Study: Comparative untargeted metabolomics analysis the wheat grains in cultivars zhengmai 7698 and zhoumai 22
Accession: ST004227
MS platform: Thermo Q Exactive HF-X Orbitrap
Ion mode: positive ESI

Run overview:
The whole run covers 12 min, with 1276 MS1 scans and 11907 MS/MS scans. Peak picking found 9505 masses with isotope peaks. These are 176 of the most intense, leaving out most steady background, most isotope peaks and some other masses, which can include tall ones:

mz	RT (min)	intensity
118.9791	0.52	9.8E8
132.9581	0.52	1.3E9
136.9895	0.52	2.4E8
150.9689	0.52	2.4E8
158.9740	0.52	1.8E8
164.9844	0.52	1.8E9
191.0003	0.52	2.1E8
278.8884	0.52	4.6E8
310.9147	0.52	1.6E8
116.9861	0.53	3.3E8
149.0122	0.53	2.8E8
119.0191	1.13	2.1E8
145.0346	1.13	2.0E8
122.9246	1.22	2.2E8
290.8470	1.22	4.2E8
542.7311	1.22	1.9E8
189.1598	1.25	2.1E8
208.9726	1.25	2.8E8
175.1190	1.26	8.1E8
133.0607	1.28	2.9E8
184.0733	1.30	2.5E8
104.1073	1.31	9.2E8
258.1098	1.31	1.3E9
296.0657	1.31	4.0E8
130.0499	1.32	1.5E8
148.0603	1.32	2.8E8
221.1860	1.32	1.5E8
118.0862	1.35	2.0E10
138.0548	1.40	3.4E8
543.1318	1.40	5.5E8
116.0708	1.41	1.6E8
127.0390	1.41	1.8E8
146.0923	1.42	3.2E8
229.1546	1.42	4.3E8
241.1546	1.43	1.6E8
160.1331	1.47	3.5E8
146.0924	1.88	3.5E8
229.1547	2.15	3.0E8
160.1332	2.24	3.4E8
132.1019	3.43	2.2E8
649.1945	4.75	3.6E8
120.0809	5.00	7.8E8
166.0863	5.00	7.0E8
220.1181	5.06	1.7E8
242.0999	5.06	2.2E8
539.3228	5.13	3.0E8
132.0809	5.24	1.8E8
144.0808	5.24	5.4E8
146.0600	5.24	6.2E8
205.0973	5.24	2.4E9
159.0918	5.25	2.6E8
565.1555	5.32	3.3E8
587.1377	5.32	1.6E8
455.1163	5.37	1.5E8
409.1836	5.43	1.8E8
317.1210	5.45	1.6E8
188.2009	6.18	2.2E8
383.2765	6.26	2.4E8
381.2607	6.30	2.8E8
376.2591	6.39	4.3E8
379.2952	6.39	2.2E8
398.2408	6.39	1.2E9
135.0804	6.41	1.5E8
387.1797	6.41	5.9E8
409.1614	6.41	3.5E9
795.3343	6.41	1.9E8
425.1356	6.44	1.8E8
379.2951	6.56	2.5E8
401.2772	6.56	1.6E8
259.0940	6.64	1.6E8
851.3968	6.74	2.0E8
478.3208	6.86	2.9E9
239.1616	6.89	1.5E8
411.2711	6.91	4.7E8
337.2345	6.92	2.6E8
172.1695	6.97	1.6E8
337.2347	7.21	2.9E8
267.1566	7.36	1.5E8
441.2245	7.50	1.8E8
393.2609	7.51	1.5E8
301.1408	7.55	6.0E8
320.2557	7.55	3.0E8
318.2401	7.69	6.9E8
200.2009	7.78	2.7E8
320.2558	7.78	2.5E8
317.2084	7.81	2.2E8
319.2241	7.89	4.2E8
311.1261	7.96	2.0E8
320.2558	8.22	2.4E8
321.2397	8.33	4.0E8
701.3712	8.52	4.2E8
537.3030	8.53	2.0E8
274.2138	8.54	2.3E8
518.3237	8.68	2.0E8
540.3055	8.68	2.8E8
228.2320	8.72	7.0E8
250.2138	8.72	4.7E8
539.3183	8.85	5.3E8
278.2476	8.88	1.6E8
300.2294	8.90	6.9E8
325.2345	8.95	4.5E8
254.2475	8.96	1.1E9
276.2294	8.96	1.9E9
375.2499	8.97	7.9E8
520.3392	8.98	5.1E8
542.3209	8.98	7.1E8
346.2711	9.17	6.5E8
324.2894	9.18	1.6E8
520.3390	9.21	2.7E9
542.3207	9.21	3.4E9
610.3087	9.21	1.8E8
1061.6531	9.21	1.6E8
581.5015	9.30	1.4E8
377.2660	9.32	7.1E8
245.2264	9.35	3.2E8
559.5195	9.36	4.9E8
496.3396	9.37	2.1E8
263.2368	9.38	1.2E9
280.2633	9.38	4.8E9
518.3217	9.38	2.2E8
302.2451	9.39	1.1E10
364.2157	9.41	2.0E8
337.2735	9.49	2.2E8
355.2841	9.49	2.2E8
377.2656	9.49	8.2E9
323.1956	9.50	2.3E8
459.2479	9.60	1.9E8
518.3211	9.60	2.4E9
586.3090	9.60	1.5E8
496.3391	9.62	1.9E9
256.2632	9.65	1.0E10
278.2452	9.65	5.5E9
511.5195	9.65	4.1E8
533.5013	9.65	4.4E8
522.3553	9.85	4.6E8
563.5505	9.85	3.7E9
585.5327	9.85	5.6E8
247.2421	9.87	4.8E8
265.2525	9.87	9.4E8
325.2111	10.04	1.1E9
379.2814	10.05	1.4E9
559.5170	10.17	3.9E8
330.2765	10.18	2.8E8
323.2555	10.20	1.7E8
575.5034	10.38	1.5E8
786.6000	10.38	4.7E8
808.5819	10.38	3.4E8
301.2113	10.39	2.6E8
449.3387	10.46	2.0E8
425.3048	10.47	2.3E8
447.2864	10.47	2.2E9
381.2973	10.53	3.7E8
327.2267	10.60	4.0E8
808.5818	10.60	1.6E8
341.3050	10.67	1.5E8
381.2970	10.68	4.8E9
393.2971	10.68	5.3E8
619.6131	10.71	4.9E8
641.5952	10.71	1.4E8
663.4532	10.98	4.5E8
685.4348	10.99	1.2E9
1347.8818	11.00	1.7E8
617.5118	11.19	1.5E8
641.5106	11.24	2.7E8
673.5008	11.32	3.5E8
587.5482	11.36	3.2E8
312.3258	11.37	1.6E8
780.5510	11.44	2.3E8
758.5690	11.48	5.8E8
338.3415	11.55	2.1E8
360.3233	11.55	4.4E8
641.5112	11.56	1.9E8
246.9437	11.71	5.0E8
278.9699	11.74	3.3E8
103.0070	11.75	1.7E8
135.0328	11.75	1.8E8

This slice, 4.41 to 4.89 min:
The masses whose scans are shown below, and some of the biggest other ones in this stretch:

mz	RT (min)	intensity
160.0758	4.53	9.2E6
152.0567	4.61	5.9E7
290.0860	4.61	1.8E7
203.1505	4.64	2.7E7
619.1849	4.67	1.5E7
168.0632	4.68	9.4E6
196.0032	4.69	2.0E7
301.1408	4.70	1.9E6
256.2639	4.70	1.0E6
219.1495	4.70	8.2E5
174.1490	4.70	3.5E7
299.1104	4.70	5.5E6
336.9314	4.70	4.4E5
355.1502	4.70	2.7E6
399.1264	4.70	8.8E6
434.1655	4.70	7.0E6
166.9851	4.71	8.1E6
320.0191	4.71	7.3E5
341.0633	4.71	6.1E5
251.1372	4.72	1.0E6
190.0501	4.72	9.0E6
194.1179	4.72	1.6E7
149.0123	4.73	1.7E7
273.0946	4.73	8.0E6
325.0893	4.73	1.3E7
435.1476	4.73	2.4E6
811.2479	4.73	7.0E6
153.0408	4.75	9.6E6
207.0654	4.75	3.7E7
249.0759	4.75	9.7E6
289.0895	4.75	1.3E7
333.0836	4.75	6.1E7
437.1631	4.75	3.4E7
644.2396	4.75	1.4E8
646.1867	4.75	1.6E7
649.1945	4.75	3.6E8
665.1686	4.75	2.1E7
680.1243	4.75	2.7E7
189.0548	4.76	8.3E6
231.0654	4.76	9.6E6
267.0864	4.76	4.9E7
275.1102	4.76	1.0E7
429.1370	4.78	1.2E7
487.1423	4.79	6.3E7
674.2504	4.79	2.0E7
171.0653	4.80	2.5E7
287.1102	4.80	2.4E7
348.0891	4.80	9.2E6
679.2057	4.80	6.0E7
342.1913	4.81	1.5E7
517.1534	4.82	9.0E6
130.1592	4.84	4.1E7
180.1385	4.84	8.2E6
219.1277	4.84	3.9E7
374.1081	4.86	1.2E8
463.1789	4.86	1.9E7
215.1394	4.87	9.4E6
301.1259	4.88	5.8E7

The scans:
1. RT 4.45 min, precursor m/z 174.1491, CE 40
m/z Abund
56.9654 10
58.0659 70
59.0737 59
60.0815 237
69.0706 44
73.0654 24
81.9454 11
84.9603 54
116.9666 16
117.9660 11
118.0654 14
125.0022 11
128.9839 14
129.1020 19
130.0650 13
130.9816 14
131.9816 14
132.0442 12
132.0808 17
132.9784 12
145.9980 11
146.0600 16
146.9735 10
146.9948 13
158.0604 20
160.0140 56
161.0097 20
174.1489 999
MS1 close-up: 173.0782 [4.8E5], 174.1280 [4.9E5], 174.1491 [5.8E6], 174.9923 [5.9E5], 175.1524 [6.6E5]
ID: Likely formula C9H19NO2 ([M+H]+, ion C9H20NO2+).
Fragment ions: 58.0659 = C3H8N+; 60.0815 = C3H10N+; 69.0706 = C5H9+; 73.0654 = C4H9O+; 174.1489 = C9H20NO2+ precursor

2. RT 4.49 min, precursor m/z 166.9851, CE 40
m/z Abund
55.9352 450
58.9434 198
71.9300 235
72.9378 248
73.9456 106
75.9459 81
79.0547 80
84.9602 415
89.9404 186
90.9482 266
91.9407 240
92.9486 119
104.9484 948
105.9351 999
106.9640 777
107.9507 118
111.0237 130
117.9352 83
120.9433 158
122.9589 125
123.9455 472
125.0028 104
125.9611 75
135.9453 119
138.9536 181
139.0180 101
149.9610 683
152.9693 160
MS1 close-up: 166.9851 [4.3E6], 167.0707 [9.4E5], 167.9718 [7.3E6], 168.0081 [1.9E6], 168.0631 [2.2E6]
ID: Likely inorganic or metal-containing ion.

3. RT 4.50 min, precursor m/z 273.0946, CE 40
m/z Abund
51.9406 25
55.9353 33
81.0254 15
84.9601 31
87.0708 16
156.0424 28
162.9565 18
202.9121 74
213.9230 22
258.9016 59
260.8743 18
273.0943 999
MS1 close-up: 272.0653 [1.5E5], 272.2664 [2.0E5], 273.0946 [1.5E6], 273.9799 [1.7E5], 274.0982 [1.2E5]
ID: Likely inorganic or metal-containing ion.

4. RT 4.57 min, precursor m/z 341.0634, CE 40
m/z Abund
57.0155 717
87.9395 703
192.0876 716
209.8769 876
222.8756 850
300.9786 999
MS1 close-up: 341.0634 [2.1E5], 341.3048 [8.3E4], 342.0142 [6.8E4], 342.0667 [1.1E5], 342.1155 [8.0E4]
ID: Likely inorganic or metal-containing ion.

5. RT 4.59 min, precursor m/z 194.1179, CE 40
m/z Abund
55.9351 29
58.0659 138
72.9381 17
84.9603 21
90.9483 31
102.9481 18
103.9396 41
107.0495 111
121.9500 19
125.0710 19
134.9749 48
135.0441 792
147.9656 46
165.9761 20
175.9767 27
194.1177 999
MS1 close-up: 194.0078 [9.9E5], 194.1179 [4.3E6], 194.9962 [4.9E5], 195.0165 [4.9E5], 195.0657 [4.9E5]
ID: Best ion formula, uncertain: C11H16NO2+. The call may need more than this one scan.
Fragment ions: 58.0659 = C3H8N+; 107.0495 = C7H7O+; 135.0441 = C8H7O2+; 194.1177 = C11H16NO2+ precursor

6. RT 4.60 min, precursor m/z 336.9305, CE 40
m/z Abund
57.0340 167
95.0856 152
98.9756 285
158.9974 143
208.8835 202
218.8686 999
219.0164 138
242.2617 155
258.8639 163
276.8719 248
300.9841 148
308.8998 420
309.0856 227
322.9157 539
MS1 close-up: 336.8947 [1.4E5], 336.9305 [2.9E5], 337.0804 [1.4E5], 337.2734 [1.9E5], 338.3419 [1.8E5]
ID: Likely inorganic or metal-containing ion. The spectrum may be mixed.

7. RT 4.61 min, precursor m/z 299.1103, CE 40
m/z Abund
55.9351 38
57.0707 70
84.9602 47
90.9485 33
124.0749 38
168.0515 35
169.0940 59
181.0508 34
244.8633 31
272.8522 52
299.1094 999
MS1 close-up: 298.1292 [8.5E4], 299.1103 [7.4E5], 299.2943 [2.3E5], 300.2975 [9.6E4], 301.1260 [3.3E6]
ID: Best ion formula, uncertain: C12H20NaO7+. This ion alone may not settle the call.

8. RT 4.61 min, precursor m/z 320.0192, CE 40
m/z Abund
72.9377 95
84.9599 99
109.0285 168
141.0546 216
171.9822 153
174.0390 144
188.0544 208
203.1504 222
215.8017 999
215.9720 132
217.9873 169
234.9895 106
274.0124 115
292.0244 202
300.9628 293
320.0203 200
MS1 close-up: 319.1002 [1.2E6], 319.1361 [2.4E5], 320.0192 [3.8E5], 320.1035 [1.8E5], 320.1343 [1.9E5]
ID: Neutral losses: CO to 292.0244. Fragments with one fitting formula: 109.0285 C6H5O2+.

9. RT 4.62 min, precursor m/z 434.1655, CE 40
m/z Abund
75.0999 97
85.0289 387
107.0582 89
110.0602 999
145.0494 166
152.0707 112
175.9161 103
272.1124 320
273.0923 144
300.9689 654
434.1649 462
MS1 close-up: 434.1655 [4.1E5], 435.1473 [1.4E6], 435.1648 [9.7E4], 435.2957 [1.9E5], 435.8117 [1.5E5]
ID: Best ion formula, uncertain: C18H28NO11+.
Fragment ions: 85.0289 = C4H5O2+; 110.0602 = C6H8NO+; 145.0494 = C6H9O4+; 152.0707 = C8H10NO2+; 272.1124 = C12H18NO6+; 434.1649 = C18H28NO11+ precursor
Candidates for C18H27NO11 [M+H]+, with the chance of each: 27% Nc1ccc(OC2OC(CO)C(OC3OC(CO)C(O)C(O)C3O)C(O)C2O)cc1; 3% Nc1ccc(OC2OC(COC3OC(CO)C(O)C(O)C3O)C(O)C(O)C2O)cc1 (in silico); 3% Nc1ccc(OC2OC(CO)C(O)C(OC3OC(CO)C(O)C(O)C3O)C2O)cc1 (in silico); 67% something else

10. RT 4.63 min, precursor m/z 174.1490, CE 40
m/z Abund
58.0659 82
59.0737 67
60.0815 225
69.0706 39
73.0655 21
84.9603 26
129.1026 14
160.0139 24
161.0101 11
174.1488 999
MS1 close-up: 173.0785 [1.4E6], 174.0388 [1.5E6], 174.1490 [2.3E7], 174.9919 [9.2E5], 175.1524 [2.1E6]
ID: Composition C9H20NO2+; not identified further. Likely class: Carboxylic acids and derivatives.
Fragment ions: 58.0659 = C3H8N+; 60.0815 = C3H10N+; 69.0706 = C5H9+; 73.0655 = C4H9O+; 174.1488 = C9H20NO2+ precursor

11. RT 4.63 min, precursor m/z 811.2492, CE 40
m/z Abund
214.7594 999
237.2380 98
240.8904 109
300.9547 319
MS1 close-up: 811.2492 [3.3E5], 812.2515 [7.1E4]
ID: Best ion formula, uncertain: C31H48NaO23+. This ion alone may not settle the call. Some main peaks are unassigned, so the spectrum may be mixed.

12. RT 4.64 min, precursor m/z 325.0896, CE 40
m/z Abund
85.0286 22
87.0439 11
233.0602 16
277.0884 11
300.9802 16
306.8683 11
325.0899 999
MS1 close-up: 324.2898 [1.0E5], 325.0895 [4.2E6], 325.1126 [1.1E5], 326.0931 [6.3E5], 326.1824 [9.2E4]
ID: Best ion formula, uncertain: C13H18NaO8+. This scan alone may not settle the call.

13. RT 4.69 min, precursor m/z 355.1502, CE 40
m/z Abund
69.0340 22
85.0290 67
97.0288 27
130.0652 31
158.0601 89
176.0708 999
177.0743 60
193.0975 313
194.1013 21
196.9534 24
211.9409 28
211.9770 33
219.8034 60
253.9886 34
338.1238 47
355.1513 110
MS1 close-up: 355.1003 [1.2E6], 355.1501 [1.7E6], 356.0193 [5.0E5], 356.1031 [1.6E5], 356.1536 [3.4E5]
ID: Likely formula C16H22N2O7 ([M+H]+, ion C16H23N2O7+).
Fragment ions: 85.0290 = C4H5O2+; 158.0601 = C10H8NO+; 176.0708 = C10H10NO2+; 193.0975 = C10H13N2O2+; 338.1238 = C16H20NO7+; 355.1513 = C16H23N2O7+ precursor

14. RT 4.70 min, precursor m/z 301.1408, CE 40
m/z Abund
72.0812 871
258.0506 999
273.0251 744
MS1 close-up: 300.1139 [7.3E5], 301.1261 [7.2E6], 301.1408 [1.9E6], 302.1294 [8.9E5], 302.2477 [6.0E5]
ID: Composition C16H22NaO4+; not identified further. This ion alone may not settle the call. The spectrum may be mixed.

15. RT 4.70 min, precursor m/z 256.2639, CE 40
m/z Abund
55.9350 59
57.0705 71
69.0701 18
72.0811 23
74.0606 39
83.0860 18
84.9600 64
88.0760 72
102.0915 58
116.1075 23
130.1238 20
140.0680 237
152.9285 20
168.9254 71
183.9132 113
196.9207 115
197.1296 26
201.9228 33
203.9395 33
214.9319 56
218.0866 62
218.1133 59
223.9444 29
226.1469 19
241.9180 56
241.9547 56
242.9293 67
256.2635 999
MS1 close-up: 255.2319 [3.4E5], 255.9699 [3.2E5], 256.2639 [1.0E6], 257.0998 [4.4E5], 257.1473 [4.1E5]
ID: Likely formula C16H33NO ([M+H]+, ion C16H34NO+).

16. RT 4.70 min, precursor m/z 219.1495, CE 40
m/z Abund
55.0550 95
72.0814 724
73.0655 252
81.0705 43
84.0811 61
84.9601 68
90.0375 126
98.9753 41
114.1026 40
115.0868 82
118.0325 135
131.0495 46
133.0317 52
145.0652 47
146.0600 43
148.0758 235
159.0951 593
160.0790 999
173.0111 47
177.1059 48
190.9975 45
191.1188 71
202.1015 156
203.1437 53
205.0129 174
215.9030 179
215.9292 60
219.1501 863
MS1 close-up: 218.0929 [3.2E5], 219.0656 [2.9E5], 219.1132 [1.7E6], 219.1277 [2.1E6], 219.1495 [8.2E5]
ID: Best ion formula, uncertain: C13H19N2O+. The spectrum may be mixed.

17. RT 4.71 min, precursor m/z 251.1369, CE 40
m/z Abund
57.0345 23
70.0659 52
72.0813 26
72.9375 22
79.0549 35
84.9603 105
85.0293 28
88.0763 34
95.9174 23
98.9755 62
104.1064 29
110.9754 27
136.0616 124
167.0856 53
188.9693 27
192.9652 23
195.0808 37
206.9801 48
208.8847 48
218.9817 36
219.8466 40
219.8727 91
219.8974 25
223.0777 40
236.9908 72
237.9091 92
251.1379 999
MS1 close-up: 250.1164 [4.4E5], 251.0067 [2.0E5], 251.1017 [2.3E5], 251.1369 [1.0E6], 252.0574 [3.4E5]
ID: Composition C11H20N2NaO3+; not identified further. This ion alone may not settle the call.

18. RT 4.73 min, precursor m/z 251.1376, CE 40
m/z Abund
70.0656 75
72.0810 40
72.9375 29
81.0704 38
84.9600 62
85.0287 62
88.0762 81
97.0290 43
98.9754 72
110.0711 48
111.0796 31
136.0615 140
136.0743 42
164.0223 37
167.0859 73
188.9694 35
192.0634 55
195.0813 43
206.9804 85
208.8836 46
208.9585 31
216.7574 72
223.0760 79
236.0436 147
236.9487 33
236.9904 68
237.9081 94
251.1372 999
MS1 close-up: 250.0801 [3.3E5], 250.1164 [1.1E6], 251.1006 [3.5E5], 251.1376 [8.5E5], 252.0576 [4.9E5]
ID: Composition C11H20N2NaO3+; not identified further. This ion alone may not settle the call. The spectrum may be mixed.

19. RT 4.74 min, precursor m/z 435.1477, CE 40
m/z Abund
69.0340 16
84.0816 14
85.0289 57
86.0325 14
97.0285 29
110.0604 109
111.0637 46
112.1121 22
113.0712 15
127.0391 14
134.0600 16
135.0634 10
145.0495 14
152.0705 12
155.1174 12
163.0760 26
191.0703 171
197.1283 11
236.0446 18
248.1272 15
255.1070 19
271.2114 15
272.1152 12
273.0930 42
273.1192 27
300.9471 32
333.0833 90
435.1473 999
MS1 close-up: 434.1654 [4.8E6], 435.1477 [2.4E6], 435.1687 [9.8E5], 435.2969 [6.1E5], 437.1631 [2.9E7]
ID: Fragments with one fitting formula: 113.0712 C5H9N2O+, 112.1121 C7H14N+, 110.0604 C6H8NO+, 97.0285 C5H5O2+, 85.0289 C4H5O2+, 84.0816 C5H10N+, 69.0340 C4H5O+.

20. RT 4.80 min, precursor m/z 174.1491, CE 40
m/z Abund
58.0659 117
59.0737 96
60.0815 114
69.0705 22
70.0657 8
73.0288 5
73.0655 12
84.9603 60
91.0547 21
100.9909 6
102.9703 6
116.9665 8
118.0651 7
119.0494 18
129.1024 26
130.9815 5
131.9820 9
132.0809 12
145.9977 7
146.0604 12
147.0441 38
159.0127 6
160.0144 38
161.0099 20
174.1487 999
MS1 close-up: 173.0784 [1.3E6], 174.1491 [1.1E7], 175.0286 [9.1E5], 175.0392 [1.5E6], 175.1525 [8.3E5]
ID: Composition C9H20NO2+; not identified further. Likely class: Carboxylic acids and derivatives.
Fragment ions: 58.0659 = C3H8N+; 60.0815 = C3H10N+; 69.0705 = C5H9+; 70.0657 = C4H8N+; 73.0288 = C3H5O2+; 73.0655 = C4H9O+; 91.0547 = C7H7+; 174.1487 = C9H20NO2+ precursor

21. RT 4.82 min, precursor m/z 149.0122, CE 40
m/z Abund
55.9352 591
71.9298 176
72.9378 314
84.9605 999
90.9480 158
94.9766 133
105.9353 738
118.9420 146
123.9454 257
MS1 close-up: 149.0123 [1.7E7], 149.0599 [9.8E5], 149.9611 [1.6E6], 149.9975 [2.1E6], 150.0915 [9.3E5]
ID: Likely inorganic or metal-containing ion.

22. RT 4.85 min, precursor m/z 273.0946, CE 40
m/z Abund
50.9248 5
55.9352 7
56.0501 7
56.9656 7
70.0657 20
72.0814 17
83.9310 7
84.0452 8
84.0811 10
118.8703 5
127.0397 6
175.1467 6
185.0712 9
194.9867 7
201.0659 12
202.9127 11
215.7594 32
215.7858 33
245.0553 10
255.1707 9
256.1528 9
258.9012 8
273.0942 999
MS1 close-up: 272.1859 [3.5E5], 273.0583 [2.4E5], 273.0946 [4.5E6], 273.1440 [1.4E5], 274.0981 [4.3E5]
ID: Fragments with one fitting formula: 84.0811 C5H10N+, 72.0814 C4H10N+, 70.0657 C4H8N+, 56.0501 C3H6N+.

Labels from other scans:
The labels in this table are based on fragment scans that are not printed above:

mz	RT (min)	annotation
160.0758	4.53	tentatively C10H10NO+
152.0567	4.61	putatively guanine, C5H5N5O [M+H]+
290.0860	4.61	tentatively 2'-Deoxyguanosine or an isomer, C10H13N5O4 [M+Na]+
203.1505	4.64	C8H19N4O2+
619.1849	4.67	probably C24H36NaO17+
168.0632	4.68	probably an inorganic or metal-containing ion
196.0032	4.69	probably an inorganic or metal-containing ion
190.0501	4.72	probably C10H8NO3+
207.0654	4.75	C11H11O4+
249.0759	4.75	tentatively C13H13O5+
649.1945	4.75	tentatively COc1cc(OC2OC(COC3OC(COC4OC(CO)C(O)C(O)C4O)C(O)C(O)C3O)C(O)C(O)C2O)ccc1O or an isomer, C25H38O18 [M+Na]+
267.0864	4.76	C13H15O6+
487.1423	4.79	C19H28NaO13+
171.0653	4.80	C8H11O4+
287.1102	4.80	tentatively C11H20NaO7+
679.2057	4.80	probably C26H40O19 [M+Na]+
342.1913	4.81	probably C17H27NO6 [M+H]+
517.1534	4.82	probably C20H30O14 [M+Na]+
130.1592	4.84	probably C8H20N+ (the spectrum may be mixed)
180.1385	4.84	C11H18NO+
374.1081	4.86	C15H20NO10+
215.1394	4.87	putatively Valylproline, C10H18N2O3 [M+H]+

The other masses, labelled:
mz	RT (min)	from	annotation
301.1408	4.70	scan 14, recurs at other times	probably C16H22NaO4+ (the spectrum may be mixed) (perhaps background, or a peak's tail)
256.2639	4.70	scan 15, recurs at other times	probably C16H33NO [M+H]+ (perhaps background, or a peak's tail)
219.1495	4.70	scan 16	tentatively C13H19N2O+ (the spectrum may be mixed)
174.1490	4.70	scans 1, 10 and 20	probably C9H19NO2 [M+H]+
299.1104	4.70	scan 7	tentatively C12H20NaO7+
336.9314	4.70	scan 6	probably an inorganic or metal-containing ion
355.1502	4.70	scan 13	probably C16H22N2O7 [M+H]+
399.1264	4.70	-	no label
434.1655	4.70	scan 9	tentatively C18H28NO11+
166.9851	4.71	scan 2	probably an inorganic or metal-containing ion
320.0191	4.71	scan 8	no label
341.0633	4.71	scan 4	probably an inorganic or metal-containing ion
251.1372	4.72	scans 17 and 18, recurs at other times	probably C11H20N2NaO3+ (perhaps background, or a peak's tail)
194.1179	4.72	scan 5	tentatively C11H16NO2+
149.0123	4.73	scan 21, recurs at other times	probably an inorganic or metal-containing ion (perhaps background, or a peak's tail)
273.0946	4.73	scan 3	probably an inorganic or metal-containing ion
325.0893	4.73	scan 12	tentatively C13H18NaO8+
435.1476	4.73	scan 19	no label
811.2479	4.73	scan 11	tentatively C31H48NaO23+ (the spectrum may be mixed)
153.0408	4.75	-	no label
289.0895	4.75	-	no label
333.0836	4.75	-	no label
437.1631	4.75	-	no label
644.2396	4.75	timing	probably [M+NH4]+ of the molecule that gives 649.1945 (C25H38O18)
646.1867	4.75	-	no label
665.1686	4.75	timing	probably [M+K]+ of the molecule that gives 649.1945 (C25H38O18)
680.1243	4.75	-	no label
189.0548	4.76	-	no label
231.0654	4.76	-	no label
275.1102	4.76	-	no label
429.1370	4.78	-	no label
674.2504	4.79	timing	probably [M+NH4]+ of the molecule that gives 679.2057 (C26H40O19)
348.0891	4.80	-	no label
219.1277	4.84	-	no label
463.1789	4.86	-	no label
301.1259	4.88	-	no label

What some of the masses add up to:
- At 4.75 min, 3 masses probably come from one molecule, tentatively COc1cc(OC2OC(COC3OC(COC4OC(CO)C(O)C(O)C4O)C(O)C(O)C3O)C(O)C(O)C2O)ccc1O or an isomer (C25H38O18): 649.1945 [M+Na]+, 644.2396 [M+NH4]+ and 665.1686 [M+K]+.
- At 4.80 min, 2 masses probably come from one molecule, C26H40O19: 679.2057 [M+Na]+ and 674.2504 [M+NH4]+.